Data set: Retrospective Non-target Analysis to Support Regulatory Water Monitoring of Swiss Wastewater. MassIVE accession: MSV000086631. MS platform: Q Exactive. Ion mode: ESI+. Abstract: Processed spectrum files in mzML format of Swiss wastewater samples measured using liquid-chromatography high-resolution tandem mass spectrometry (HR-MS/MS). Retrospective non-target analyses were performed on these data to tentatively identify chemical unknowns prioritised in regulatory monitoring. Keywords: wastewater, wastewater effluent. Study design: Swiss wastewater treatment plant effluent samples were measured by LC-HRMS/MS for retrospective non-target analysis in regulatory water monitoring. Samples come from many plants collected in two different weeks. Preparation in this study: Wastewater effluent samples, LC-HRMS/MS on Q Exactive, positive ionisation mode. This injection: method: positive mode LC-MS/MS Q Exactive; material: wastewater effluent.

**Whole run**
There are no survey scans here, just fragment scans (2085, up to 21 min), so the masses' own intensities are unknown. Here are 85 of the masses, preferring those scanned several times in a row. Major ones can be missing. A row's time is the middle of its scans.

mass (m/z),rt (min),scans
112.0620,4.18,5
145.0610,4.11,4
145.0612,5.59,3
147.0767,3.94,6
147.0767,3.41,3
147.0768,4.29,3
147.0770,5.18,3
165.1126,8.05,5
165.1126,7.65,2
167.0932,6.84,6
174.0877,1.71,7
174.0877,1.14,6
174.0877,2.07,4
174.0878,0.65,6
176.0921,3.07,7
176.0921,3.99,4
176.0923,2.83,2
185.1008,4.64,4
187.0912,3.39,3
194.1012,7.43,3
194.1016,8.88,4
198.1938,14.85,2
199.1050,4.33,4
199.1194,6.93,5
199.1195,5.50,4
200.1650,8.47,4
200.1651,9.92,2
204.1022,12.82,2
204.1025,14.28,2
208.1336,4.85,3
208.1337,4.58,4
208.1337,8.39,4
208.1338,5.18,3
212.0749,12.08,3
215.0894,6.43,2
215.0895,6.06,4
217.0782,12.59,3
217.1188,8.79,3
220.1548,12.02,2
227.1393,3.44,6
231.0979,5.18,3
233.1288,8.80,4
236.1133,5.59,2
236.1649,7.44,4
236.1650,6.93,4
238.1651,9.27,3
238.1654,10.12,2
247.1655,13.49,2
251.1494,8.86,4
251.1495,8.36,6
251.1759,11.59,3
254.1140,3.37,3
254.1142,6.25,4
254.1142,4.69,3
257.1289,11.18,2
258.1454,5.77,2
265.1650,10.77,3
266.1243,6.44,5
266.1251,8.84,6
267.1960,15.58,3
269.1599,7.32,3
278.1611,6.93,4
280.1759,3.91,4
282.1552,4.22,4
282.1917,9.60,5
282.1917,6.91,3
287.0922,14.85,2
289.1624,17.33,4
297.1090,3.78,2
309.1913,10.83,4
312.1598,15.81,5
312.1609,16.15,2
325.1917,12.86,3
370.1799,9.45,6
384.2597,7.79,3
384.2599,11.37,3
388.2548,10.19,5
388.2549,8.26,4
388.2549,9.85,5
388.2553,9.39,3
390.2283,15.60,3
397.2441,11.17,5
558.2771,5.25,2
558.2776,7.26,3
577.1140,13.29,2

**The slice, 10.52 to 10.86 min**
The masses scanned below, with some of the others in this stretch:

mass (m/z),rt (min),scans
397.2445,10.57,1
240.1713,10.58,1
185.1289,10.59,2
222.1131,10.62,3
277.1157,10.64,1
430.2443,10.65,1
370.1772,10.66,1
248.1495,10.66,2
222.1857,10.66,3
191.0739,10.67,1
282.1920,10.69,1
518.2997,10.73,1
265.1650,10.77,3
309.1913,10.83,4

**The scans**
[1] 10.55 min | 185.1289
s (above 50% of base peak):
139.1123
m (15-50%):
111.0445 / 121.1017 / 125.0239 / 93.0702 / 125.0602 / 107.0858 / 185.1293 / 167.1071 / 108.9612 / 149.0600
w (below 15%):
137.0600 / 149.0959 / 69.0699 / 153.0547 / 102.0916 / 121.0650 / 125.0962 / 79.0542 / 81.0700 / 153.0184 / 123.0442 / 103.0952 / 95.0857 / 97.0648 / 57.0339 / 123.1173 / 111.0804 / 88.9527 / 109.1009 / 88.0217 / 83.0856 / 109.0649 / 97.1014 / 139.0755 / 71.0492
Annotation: Ion formula probably C9H17N2O2+. The call may need more than this one scan.

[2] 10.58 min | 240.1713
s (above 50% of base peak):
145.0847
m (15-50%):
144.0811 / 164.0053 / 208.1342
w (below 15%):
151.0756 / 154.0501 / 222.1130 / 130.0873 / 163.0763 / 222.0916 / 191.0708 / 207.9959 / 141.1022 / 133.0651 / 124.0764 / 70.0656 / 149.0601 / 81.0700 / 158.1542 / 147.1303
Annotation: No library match. Formula: undetermined.

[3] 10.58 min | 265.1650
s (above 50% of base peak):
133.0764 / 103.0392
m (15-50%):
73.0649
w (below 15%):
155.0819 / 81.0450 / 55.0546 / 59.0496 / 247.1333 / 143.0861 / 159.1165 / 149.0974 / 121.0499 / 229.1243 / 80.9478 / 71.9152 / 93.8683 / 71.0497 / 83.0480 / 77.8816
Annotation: The ion is C12H25O6+. A better scan would help confirm this. Some main peaks are unassigned, so the spectrum may be mixed.

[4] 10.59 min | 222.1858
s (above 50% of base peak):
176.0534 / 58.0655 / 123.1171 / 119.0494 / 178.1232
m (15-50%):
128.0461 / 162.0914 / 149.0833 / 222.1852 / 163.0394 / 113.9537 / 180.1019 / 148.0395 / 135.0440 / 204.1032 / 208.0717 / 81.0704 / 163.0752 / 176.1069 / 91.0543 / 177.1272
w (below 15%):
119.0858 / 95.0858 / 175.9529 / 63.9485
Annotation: The ion is C14H24NO+.

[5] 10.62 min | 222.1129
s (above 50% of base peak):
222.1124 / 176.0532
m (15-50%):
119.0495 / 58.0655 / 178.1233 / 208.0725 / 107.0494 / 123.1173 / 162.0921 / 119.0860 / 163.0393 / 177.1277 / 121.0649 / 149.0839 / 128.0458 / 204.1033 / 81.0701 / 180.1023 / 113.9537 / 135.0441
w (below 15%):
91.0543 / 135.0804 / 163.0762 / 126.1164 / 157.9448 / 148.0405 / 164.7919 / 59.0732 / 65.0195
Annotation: Ion formula probably C12H16NO3+.
Fragment ions: 222.1124 = C12H16NO3+ precursor; 204.1033 = C12H14NO2+ (loss of H2O); 180.1023 = C10H14NO2+ (loss of C2H2O); 178.1233 = C11H16NO+ (loss of CO2); 163.0762 = C10H11O2+ (loss of C2H5NO); 163.0393 = C9H7O3+ (loss of C3H9N); 162.0921 = C10H12NO+ (loss of C2H4O2); 149.0839 = C9H11NO+•; 148.0405 = C8H6NO2+ (loss of C4H10O); 135.0804 = C9H11O+ (loss of C3H5NO2); 135.0441 = C8H7O2+ (loss of C4H9NO); 123.1173 = C9H15+ (loss of C3HNO3); 121.0649 = C8H9O+; 119.0860 = C9H11+; 119.0495 = C8H7O+; 107.0494 = C7H7O+; 91.0543 = C7H7+; 81.0701 = C6H9+; 58.0655 = C3H8N+
Ranked candidates: C[N+](C)(C)C(C(=O)[O-])C(O)c1ccc(O)cc1 as [M+H-H2O]+ (in silico): 0.07; [1-carboxy-2-(3,4-dihydroxyphenyl)ethyl]-trimethylazanium, C[N+](C)(C)C(Cc1ccc(O)c(O)c1)C(=O)O as [M+H-H2O]+: 0.03; none of these: 0.90

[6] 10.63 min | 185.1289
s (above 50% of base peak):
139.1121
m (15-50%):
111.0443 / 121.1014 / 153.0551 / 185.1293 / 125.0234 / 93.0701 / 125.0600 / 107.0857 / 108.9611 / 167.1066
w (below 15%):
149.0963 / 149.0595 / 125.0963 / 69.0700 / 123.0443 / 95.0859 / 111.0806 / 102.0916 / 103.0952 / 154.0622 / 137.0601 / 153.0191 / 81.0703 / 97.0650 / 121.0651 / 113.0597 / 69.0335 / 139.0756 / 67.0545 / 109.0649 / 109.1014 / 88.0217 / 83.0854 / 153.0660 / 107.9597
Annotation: Ion formula probably C9H17N2O2+. The call may need more than this one scan.

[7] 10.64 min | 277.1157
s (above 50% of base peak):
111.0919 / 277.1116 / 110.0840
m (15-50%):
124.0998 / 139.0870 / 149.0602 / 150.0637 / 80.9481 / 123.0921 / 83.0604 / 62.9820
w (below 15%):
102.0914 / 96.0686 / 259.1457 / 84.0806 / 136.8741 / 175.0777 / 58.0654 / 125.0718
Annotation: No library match. Formula: undetermined. Small ions: 139.0870 C7H11N2O+, 125.0718 C6H9N2O+, 123.0921 C7H11N2+, 111.0919 C6H11N2+, 102.0914 C5H12NO+, 84.0806 C5H10N+, 83.0604 C4H7N2+, 58.0654 C3H8N+.

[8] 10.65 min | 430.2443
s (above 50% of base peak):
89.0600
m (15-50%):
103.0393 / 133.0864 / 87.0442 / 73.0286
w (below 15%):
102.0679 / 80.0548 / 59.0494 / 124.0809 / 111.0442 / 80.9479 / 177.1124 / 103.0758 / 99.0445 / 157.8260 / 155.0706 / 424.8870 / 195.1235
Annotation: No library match. Formula candidates: C21H36NO8+, score 0.55. If right, neutral C21H32O8, [M+NH4]+. If C21H36NO8+: fragment formulas: 195.1235 C8H19O5+, 177.1124 C8H17O4+, 155.0706 C8H11O3+, 133.0864 C6H13O3+, 111.0442 C6H7O2+, 103.0758 C5H11O2+, 103.0393 C4H7O3+, 99.0445 C5H7O2+, 89.0600 C4H9O2+, 87.0442 C4H7O2+, 73.0286 C3H5O2+, 59.0494 C3H7O+.

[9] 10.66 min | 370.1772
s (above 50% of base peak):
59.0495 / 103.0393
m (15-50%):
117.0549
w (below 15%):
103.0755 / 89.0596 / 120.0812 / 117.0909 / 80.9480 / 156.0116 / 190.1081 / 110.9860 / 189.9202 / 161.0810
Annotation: Ion formula probably C20H24N3O4+.
Fragment ions: 190.1081 = C8H16NO4+; 161.0810 = C7H13O4+; 120.0812 = C8H10N+; 117.0909 = C6H13O2+; 117.0549 = C5H9O3+; 103.0755 = C5H11O2+; 103.0393 = C4H7O3+; 59.0495 = C3H7O+

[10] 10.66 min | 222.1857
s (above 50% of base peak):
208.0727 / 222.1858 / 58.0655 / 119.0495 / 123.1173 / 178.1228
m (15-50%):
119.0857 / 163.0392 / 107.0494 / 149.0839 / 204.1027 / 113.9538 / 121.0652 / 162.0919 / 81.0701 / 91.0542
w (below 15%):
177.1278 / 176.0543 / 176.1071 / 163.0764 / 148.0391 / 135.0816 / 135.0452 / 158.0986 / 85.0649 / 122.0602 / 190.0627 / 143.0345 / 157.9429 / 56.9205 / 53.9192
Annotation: The ion is C14H24NO+.
Fragment ions: 222.1858 = C14H24NO+ precursor; 178.1228 = C11H16NO+ (loss of C3H8); 177.1278 = C12H17O+ (loss of C2H7N); 135.0816 = C9H11O+ (loss of C5H13N); 123.1173 = C9H15+ (loss of C5H9NO); 122.0602 = C7H8NO+; 121.0652 = C8H9O+; 119.0857 = C9H11+; 119.0495 = C8H7O+; 107.0494 = C7H7O+; 91.0542 = C7H7+; 85.0649 = C5H9O+; 81.0701 = C6H9+; 58.0655 = C3H8N+

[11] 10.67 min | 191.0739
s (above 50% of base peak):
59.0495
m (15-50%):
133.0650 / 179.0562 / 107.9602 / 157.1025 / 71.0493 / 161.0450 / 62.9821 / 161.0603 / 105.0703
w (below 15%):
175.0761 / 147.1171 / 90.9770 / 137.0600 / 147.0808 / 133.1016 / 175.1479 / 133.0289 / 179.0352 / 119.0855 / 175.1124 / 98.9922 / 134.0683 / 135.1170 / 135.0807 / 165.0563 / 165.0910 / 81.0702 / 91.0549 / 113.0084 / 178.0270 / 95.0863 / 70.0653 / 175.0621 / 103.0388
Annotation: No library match. Formula: undetermined. Small ions: 95.0863 C7H11+, 81.0702 C6H9+, 71.0493 C4H7O+, 59.0495 C3H7O+.

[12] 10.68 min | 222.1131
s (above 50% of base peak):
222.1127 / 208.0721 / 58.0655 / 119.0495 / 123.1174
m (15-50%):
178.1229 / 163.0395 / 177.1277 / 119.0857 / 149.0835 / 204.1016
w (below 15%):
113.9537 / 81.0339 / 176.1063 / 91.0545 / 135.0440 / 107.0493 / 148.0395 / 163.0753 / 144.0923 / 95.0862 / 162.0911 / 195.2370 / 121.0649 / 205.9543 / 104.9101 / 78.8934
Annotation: Likely formula C12H15NO3 ([M+H]+, ion C12H16NO3+).
Fragment ions: 222.1127 = C12H16NO3+ precursor; 204.1016 = C12H14NO2+ (loss of H2O); 178.1229 = C11H16NO+ (loss of CO2); 163.0753 = C10H11O2+ (loss of C2H5NO); 163.0395 = C9H7O3+ (loss of C3H9N); 162.0911 = C10H12NO+ (loss of C2H4O2); 149.0835 = C9H11NO+•; 148.0395 = C8H6NO2+ (loss of C4H10O); 135.0440 = C8H7O2+ (loss of C4H9NO); 123.1174 = C9H15+ (loss of C3HNO3); 121.0649 = C8H9O+; 119.0857 = C9H11+; 119.0495 = C8H7O+; 107.0493 = C7H7O+; 95.0862 = C7H11+; 91.0545 = C7H7+; 81.0339 = C5H5O+; 58.0655 = C3H8N+

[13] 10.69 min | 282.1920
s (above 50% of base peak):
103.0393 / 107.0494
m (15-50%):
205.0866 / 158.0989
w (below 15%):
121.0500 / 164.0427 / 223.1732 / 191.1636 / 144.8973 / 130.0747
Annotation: Ion formula probably C12H28NO6+. A better scan would help confirm this.
Fragment ions: 121.0500 = C4H9O4+; 107.0494 = C7H7O+; 103.0393 = C4H7O3+

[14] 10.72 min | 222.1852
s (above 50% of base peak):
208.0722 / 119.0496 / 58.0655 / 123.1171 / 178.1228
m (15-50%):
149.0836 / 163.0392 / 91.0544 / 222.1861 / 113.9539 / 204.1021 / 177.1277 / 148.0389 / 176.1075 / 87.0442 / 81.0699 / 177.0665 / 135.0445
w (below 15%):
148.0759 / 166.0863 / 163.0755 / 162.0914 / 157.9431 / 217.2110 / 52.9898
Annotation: The ion is C14H24NO+.

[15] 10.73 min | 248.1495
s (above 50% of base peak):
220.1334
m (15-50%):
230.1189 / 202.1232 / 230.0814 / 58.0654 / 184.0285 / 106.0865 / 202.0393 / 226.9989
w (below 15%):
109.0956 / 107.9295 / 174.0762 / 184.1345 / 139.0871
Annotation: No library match. Formula: undetermined. Neutral losses: CH2O2 + H2O to 184.1345. Small ions: 139.0871 C7H11N2O+, 106.0865 C4H12NO2+, 58.0654 C3H8N+.

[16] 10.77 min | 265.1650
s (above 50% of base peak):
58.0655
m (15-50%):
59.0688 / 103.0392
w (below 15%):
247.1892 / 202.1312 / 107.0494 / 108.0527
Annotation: Ion formula probably C12H25O6+. A better scan would help confirm this. Some main peaks are unassigned, so the spectrum may be mixed.

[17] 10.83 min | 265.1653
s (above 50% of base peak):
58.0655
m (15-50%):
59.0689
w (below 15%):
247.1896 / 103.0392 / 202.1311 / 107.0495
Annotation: Ion formula probably C12H25O6+. A better scan would help confirm this. Some main peaks are unassigned, so the spectrum may be mixed.

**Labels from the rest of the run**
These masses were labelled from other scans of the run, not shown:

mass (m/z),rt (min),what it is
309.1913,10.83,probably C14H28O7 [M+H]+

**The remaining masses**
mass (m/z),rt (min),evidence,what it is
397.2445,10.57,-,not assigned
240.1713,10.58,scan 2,not assigned
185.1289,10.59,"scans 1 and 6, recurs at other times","tentatively C9H17N2O2+ (perhaps background, or a peak's tail)"
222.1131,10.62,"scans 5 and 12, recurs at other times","probably C12H15NO3 [M+H]+ (perhaps background, or a peak's tail)"
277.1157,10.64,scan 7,not assigned
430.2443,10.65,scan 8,not assigned
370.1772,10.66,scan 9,tentatively C20H24N3O4+
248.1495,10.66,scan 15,not assigned
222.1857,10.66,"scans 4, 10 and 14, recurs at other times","probably C14H24NO+ (perhaps background, or a peak's tail)"
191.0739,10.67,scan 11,not assigned
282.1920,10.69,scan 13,tentatively C12H28NO6+
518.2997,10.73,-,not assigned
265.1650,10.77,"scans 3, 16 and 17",probably C12H25O6+ (the spectrum may be mixed)